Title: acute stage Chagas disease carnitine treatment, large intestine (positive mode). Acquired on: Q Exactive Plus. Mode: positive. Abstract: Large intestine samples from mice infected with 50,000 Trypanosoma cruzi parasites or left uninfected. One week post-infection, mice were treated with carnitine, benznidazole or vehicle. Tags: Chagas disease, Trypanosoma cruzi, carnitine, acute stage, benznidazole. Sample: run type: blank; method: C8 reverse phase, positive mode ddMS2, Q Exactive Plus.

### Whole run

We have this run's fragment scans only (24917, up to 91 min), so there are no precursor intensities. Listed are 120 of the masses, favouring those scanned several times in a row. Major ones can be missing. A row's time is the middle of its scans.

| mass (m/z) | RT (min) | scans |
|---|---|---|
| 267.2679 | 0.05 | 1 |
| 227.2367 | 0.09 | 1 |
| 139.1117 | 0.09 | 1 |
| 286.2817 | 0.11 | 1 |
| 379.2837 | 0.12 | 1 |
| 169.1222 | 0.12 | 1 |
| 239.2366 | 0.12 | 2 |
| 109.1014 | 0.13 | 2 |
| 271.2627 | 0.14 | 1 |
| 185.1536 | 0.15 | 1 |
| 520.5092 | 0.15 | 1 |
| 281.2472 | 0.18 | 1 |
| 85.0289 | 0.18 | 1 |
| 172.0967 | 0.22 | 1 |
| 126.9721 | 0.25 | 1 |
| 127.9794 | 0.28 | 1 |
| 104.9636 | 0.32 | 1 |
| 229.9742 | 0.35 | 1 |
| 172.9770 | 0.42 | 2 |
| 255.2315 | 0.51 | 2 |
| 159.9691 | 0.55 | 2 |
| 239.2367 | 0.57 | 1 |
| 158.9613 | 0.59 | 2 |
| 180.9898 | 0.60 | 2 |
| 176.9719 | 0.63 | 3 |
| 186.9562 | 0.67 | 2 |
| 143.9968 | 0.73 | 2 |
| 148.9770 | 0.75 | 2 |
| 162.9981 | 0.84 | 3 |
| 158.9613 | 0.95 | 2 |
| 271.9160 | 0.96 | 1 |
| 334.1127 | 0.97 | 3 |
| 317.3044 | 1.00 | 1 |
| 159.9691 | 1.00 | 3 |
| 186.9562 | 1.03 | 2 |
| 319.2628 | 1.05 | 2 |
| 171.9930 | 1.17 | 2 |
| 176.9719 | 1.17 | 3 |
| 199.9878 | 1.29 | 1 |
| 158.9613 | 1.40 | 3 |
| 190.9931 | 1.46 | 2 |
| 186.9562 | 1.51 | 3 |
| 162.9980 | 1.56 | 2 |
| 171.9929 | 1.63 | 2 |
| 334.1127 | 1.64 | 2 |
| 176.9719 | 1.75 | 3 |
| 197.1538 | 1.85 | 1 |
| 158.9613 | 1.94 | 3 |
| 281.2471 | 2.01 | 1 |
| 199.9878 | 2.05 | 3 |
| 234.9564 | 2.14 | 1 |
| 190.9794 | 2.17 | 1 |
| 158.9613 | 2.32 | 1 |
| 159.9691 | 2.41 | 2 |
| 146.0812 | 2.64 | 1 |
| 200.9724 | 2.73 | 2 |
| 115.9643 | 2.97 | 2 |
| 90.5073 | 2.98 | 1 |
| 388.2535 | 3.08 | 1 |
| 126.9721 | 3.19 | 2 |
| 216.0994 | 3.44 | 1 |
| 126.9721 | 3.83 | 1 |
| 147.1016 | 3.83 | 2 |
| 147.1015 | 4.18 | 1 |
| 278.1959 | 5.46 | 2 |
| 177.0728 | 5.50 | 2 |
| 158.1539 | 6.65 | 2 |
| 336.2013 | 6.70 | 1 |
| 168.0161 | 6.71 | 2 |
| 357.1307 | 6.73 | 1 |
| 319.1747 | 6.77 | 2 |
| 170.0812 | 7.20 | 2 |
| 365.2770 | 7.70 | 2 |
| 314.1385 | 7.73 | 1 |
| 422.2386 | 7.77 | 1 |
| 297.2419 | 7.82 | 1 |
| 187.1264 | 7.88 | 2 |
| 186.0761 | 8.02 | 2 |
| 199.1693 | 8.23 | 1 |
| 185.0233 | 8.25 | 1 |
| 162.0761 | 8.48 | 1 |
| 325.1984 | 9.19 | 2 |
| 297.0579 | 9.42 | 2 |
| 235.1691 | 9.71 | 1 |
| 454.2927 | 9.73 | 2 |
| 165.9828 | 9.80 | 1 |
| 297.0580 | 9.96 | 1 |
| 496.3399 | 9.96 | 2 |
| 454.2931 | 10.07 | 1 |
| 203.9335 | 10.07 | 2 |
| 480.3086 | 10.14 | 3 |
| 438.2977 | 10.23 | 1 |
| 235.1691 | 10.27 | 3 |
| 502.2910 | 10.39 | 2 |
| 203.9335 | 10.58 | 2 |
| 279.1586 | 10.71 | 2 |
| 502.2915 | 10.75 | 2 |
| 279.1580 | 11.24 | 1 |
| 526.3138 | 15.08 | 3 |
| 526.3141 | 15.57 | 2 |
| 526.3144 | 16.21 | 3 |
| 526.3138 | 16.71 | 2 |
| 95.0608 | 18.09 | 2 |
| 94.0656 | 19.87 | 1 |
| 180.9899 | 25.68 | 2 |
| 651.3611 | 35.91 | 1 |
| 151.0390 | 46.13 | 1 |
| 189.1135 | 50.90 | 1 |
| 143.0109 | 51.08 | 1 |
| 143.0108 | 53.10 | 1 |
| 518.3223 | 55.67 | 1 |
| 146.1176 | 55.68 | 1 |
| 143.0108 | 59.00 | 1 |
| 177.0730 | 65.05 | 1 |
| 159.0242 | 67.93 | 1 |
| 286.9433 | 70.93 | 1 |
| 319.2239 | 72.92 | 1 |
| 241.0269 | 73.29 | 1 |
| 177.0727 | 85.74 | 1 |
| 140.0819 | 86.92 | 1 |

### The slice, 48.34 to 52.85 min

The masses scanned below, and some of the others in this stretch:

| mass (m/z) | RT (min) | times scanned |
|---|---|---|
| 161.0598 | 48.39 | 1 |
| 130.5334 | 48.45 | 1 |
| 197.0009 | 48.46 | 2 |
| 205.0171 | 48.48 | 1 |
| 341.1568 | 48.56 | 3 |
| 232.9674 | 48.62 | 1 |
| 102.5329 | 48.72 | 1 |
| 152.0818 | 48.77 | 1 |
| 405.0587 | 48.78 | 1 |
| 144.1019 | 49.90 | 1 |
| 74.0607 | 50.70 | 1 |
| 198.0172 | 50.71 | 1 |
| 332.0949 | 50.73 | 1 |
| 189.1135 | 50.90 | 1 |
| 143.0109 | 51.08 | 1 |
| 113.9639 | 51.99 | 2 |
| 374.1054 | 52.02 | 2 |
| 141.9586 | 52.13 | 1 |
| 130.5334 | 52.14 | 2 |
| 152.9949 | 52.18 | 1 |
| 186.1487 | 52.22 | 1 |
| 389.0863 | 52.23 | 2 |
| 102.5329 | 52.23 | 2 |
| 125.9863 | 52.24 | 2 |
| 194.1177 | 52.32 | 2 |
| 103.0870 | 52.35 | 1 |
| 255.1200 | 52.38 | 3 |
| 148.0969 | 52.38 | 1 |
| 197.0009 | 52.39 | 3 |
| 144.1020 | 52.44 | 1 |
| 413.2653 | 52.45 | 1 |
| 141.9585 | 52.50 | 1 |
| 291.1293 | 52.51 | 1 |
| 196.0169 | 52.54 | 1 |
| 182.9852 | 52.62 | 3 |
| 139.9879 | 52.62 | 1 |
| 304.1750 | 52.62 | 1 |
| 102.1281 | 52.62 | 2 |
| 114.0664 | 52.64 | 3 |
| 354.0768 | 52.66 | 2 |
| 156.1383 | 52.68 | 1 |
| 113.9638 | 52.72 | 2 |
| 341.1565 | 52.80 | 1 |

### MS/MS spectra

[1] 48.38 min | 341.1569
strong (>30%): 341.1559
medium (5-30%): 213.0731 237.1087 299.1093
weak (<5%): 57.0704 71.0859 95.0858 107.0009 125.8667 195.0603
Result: Ion C15H26NaO7+, likely [M+Na]+ of C15H26O7; structure open. (p = 0.96).
Chance of each structure for C15H26O7 [M+Na]+:
- CC(O)CC(=O)OC(C)CC(=O)OC(C)CC(=O)OC(C)C (in silico) (0.08)
- tripropyl 2-hydroxypropane-1,2,3-tricarboxylate, CCCOC(=O)CC(O)(CC(=O)OCCC)C(=O)OCCC (0.03)
- other (0.89)
Annotated peaks:
- 341.1559: C15H26NaO7+ (precursor)
- 299.1093: C12H20NaO7+ loss of C3H6
- 213.0731: C8H14NaO5+
- 95.0858: C7H11+
- 71.0859: C5H11+
- 57.0704: C4H9+

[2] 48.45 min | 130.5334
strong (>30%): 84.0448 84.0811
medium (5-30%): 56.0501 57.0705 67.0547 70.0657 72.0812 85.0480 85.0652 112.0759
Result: No confident match or formula.

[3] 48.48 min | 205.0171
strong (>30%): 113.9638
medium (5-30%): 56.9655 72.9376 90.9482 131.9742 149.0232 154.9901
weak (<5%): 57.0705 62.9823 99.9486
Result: Reads as inorganic or metal-containing ion. (p = 0.80)

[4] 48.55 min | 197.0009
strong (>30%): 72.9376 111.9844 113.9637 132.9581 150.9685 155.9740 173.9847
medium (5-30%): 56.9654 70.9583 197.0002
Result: Reads as inorganic or metal-containing ion. (p = 0.80)

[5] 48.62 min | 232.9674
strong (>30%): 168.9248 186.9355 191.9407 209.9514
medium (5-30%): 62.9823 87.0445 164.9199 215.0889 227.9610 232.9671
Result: Reads as inorganic or metal-containing ion. (p = 0.80)

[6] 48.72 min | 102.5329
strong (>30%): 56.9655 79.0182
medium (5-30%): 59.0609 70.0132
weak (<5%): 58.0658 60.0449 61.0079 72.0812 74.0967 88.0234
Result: No confident match or formula.

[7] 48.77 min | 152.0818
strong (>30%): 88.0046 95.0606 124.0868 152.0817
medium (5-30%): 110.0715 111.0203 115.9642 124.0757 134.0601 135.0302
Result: Ion formula probably C7H10N3O+.

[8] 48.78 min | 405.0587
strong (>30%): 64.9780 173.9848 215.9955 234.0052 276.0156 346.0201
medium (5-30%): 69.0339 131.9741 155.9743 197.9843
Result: Neutral losses: C5H7NO3 to 276.0156. Low-mass fragments fit 69.0339 C4H5O+.

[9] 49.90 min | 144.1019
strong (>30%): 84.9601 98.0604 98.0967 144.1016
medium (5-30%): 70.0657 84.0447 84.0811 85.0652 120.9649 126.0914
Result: The ion is C7H14NO2+. (p = 1.00).
Annotated peaks:
- 144.1016: C7H14NO2+ (precursor)
- 126.0914: C7H12NO+ loss of H2O
- 98.0967: C6H12N+ loss of CH2O2
- 98.0604: C5H8NO+ loss of C2H6O
- 85.0652: C5H9O+ loss of C2H5NO
- 84.0811: C5H10N+ loss of C2H4O2
- 84.0447: C4H6NO+ loss of C3H8O
- 70.0657: C4H8N+ loss of C3H6O2

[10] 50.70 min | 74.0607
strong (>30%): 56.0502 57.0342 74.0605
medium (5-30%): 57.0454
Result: Ion formula probably C3H8NO+. (p = 0.89).
Chance of each structure for C3H7NO [M+H]+:
- 2-aminoprop-2-en-1-ol, C=C(N)CO (0.15)
- N-Methylacetamide, CNC(C)=O (0.11)
- Propanamide, CCC(N)=O (0.09)
- 3-aminoprop-2-en-1-ol, NC=CCO (0.08)
- Aminoacetone, CC(=O)CN (0.07)
- other (0.50)
Annotated peaks:
- 74.0605: C3H8NO+ (precursor)
- 57.0342: C3H5O+ loss of NH3
- 56.0502: C3H6N+ loss of H2O

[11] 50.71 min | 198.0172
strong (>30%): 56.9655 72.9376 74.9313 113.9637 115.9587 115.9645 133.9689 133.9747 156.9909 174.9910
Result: Reads as inorganic or metal-containing ion. (p = 0.80)

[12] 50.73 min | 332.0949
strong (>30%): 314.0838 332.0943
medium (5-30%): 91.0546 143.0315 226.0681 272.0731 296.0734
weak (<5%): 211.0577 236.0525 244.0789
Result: Tentatively CC(=O)NC1CC(O)(C(=O)O)OC(C(O)C(O)CO)C1O or a related isomer (C11H19NO9, [M+Na]+). (p = 0.52). Class: Organooxygen compounds.
Annotated peaks:
- 332.0943: C11H19NNaO9+ (precursor)
- 314.0838: C11H17NNaO8+ loss of H2O
- 244.0789: C8H15NNaO6+ loss of C3H4O3
- 226.0681: C8H13NNaO5+
- 211.0577: C8H12NaO5+
- 143.0315: C4H8NaO4+
- 91.0546: C7H7+

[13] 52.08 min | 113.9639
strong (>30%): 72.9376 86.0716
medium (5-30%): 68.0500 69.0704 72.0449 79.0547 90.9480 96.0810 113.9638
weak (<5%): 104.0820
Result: Probably not a sample metabolite as such: iron adduct ion, FeC2H4NO+. (p = 0.97)

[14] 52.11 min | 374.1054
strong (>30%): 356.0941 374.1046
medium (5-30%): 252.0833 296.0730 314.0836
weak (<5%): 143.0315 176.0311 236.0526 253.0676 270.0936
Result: Ion C13H21NNaO10+, likely [M+Na]+ of C13H21NO10; structure open.

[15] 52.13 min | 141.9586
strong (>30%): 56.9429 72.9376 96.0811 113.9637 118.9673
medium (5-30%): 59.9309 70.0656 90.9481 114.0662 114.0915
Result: Reads as inorganic or metal-containing ion. (p = 0.80)

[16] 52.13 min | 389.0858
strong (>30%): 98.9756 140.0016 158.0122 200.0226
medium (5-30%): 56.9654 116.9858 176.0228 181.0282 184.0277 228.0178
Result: Probably not a sample metabolite as such: calcium adduct ion, CaC13H21N2O9+. (p = 0.54)

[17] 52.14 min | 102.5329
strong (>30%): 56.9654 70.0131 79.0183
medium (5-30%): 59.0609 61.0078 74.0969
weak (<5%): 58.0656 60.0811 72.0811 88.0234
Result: No annotation.

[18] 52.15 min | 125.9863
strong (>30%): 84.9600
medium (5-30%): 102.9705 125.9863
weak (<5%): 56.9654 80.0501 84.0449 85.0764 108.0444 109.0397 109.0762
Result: Probably not a sample metabolite as such: calcium adduct ion, CaC3H4NO2+. (p = 0.65)

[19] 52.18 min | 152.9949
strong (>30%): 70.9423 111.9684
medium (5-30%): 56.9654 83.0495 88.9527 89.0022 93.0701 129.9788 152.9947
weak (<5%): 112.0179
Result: No confident match or formula.

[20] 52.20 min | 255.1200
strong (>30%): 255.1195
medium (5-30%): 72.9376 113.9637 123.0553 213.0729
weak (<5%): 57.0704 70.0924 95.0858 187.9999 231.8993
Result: Neutral losses: C3H6 to 213.0729. Low-mass fragments fit 123.0553 C6H7N2O+, 95.0858 C7H11+, 57.0704 C4H9+.

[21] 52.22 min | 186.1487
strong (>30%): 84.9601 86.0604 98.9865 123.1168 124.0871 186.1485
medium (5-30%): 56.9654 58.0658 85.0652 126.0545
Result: Ion formula probably C10H20NO2+.

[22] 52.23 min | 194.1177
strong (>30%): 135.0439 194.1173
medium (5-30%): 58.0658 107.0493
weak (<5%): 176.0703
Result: [M]+ of C11H16NO2; best candidate, uncertain: (4-carboxyphenyl)methyl-trimethylazanium, C[N+](C)(C)Cc1ccc(C(=O)O)cc1. (p = 0.58).
Chance of each structure for C11H16NO2 [M]+:
- (4-carboxyphenyl)methyl-trimethylazanium, C[N+](C)(C)Cc1ccc(C(=O)O)cc1 (0.58)
- (3-carboxyphenyl)methyl-trimethylazanium, C[N+](C)(C)Cc1cccc(C(=O)O)c1 (0.06)
- other (0.36)
Annotated peaks:
- 194.1173: C11H16NO2+ (precursor)
- 135.0439: C8H7O2+ loss of C3H9N
- 107.0493: C7H7O+ loss of C4H9NO
- 58.0658: C3H8N+

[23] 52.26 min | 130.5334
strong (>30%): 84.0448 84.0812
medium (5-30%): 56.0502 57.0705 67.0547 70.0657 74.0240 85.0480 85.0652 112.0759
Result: Unassigned.

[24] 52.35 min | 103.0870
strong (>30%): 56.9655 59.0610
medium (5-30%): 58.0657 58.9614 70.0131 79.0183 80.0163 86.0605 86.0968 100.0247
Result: Neutral losses: NH3 to 86.0605. Low-mass fragments fit 86.0605 C4H8NO+.

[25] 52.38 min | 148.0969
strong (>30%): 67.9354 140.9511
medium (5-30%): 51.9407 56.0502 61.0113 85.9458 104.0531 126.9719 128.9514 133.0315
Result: Ion formula probably C6H14NO3+. A better scan would help confirm this. Much of the strong signal is not assigned to this ion.

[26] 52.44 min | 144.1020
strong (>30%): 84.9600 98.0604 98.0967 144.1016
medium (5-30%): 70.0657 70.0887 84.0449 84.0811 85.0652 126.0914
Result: Ion formula probably C7H14NO2+. This spectrum alone may not be enough to confirm it. (p = 0.79).
Annotated peaks:
- 144.1016: C7H14NO2+ (precursor)
- 126.0914: C7H12NO+ loss of H2O
- 98.0967: C6H12N+ loss of CH2O2
- 98.0604: C5H8NO+ loss of C2H6O
- 85.0652: C5H9O+ loss of C2H5NO
- 84.0811: C5H10N+ loss of C2H4O2
- 84.0449: C4H6NO+ loss of C3H8O
- 70.0657: C4H8N+ loss of C3H6O2

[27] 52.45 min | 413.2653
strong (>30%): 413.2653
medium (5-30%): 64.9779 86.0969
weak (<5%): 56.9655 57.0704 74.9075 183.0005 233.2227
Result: Low-mass fragments fit 86.0969 C5H12N+, 57.0704 C4H9+.

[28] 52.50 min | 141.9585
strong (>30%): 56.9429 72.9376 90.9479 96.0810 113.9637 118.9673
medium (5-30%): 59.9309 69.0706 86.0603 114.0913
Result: Reads as inorganic or metal-containing ion. (p = 0.80)

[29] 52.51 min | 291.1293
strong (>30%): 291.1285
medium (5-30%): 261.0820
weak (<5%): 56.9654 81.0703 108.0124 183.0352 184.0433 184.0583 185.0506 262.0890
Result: [M]+ of C20H20P, probably Ethyltriphenylphosphonium, CC[P+](c1ccccc1)(c1ccccc1)c1ccccc1. (p = 0.85). Class: Benzene and substituted derivatives.
Chance of each structure for C20H20P [M]+:
- Ethyltriphenylphosphonium, CC[P+](c1ccccc1)(c1ccccc1)c1ccccc1 (0.85)
- other (0.15)
Annotated peaks:
- 291.1285: C20H20P+ (precursor)
- 261.0820: C18H14P+ loss of C2H6
- 185.0506: C12H10P+
- 184.0433: C12H9P+•
- 183.0352: C12H8P+
- 108.0124: C6H5P+•

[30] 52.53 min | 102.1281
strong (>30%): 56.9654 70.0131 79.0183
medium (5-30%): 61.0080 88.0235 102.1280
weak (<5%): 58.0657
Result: Ion formula probably C6H16N+. This spectrum alone may not be enough to confirm it. Much of the strong signal is not assigned to this ion.

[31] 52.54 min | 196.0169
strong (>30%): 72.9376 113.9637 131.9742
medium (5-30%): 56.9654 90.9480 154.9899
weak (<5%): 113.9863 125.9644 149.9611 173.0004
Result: Reads as inorganic or metal-containing ion. (p = 0.80)

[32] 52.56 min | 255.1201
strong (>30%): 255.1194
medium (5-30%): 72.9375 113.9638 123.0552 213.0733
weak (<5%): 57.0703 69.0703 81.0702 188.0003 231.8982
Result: Ion formula probably C11H20NaO5+. This spectrum alone may not be enough to confirm it.

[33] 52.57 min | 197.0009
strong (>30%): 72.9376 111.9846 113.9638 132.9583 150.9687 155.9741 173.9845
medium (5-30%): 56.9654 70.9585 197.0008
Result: Reads as inorganic or metal-containing ion. (p = 0.80)

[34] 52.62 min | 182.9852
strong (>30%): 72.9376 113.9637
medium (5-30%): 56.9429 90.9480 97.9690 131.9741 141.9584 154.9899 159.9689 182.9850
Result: Reads as inorganic or metal-containing ion. (p = 0.80)

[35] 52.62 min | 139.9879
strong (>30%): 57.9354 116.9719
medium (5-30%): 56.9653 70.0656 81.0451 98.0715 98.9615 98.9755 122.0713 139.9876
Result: Not annotated.

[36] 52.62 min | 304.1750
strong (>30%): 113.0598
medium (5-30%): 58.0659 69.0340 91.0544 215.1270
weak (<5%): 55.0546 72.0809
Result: [M+NH4]+ of C14H22O6, probably C=C(C)C(=O)OCCOCCOCCOC(=O)C(=C)C. (p = 0.74). Class: Carboxylic acids and derivatives.
Chance of each structure for C14H22O6 [M+NH4]+:
- C=C(C)C(=O)OCCOCCOCCOC(=O)C(=C)C (0.74)
- other (0.26)
Annotated peaks:
- 215.1270: C11H19O4+ loss of C3H7NO2
- 113.0598: C6H9O2+ from *CCOC(=O)C(=C)C
- 91.0544: C7H7+
- 69.0340: C4H5O+ from *C(=O)C(=C)C

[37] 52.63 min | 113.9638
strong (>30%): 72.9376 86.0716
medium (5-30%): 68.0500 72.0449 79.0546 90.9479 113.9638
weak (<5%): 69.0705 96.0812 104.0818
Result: Probably not a sample metabolite as such: iron adduct ion, FeC2H4NO+. (p = 0.97)

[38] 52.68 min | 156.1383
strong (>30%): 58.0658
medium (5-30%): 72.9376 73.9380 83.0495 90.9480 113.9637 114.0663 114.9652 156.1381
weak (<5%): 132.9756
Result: [M+H]+ of C9H17NO, probably Triacetonamine, CC1(C)CC(=O)CC(C)(C)N1. (p = 0.88). Class: Piperidines.
Chance of each structure for C9H17NO [M+H]+:
- Triacetonamine, CC1(C)CC(=O)CC(C)(C)N1 (0.88)
- other (0.12)
Annotated peaks:
- 156.1381: C9H18NO+ (precursor)
- 83.0495: C5H7O+ loss of C4H11N
- 58.0658: C3H8N+ loss of C6H10O

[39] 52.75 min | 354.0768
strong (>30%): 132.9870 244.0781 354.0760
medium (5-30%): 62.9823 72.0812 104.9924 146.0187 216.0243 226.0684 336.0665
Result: Neutral losses: H2O to 336.0665. Low-mass fragments fit 72.0812 C4H10N+.

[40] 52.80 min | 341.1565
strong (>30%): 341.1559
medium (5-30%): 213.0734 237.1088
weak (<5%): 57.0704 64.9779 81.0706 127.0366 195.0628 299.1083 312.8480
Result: Ion C15H26NaO7+, likely [M+Na]+ of C15H26O7; structure open.

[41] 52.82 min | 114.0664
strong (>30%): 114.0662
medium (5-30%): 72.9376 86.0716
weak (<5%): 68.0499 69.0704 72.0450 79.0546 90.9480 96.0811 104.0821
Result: Ion formula probably C4H8N3O+.

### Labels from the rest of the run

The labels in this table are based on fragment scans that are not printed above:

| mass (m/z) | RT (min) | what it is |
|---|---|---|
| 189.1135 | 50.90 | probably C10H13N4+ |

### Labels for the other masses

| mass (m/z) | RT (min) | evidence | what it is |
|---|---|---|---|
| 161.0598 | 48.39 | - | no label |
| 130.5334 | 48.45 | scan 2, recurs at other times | no label (perhaps background, or a peak's tail) |
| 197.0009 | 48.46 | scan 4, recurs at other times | probably an inorganic or metal-containing ion (perhaps background, or a peak's tail) |
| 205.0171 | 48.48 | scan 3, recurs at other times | probably an inorganic or metal-containing ion (perhaps background, or a peak's tail) |
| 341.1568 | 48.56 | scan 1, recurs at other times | probably C15H26O7 [M+Na]+ (perhaps background, or a peak's tail) |
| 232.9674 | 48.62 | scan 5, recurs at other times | probably an inorganic or metal-containing ion (perhaps background, or a peak's tail) |
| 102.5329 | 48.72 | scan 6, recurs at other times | no label (perhaps background, or a peak's tail) |
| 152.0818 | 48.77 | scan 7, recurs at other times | tentatively C7H10N3O+ (perhaps background, or a peak's tail) |
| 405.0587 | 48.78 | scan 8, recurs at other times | no label (perhaps background, or a peak's tail) |
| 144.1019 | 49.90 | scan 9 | C7H14NO2+ |
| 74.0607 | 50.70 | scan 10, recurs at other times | tentatively C3H8NO+ (perhaps background, or a peak's tail) |
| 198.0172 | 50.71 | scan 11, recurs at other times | probably an inorganic or metal-containing ion (perhaps background, or a peak's tail) |
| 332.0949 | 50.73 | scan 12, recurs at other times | tentatively CC(=O)NC1CC(O)(C(=O)O)OC(C(O)C(O)CO)C1O or an isomer, C11H19NO9 [M+Na]+ (perhaps background, or a peak's tail) |
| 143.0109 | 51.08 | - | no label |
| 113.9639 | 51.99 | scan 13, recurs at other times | probably an iron adduct ion (perhaps background, or a peak's tail) |
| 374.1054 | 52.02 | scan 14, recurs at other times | probably C13H21NO10 [M+Na]+ (perhaps background, or a peak's tail) |
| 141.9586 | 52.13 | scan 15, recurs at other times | probably an inorganic or metal-containing ion (perhaps background, or a peak's tail) |
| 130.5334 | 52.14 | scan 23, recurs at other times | no label (perhaps background, or a peak's tail) |
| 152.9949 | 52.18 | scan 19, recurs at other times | no label (perhaps background, or a peak's tail) |
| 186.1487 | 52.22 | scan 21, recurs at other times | tentatively C10H20NO2+ (perhaps background, or a peak's tail) |
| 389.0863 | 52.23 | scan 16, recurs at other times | probably a calcium adduct ion (perhaps background, or a peak's tail) |
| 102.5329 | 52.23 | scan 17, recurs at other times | no label (perhaps background, or a peak's tail) |
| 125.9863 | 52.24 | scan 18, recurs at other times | probably a calcium adduct ion (perhaps background, or a peak's tail) |
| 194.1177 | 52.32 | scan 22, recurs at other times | tentatively (4-carboxyphenyl)methyl-trimethylazanium, C11H16NO2 [M]+, usually a lab contaminant (perhaps background, or a peak's tail) |
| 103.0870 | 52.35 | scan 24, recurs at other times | no label (perhaps background, or a peak's tail) |
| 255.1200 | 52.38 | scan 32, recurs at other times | tentatively C11H20NaO5+ (perhaps background, or a peak's tail) |
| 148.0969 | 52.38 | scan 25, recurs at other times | tentatively C6H14NO3+ (the spectrum may be mixed) (perhaps background, or a peak's tail) |
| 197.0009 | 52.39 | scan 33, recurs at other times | probably an inorganic or metal-containing ion (perhaps background, or a peak's tail) |
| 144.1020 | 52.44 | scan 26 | tentatively C7H14NO2+ |
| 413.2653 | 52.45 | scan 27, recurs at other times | no label (perhaps background, or a peak's tail) |
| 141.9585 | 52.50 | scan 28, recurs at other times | probably an inorganic or metal-containing ion (perhaps background, or a peak's tail) |
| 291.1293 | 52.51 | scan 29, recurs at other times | likely Ethyltriphenylphosphonium, C20H20P [M]+, usually a lab contaminant (perhaps background, or a peak's tail) |
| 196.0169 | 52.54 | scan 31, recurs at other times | probably an inorganic or metal-containing ion (perhaps background, or a peak's tail) |
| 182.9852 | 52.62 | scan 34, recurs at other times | probably an inorganic or metal-containing ion (perhaps background, or a peak's tail) |
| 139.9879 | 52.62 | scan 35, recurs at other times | no label (perhaps background, or a peak's tail) |
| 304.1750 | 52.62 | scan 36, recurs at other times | likely C=C(C)C(=O)OCCOCCOCCOC(=O)C(=C)C, C14H22O6 [M+NH4]+, usually a lab contaminant (perhaps background, or a peak's tail) |
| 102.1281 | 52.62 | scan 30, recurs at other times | tentatively C6H16N+ (the spectrum may be mixed) (perhaps background, or a peak's tail) |
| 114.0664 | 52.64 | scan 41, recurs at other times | tentatively C4H8N3O+ (perhaps background, or a peak's tail) |
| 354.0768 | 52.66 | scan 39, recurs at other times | no label (perhaps background, or a peak's tail) |
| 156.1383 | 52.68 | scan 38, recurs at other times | likely Triacetonamine, C9H17NO [M+H]+, usually a lab contaminant (perhaps background, or a peak's tail) |
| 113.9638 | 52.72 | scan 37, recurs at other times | probably an iron adduct ion (perhaps background, or a peak's tail) |
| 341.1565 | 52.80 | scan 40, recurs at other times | probably C15H26O7 [M+Na]+ (perhaps background, or a peak's tail) |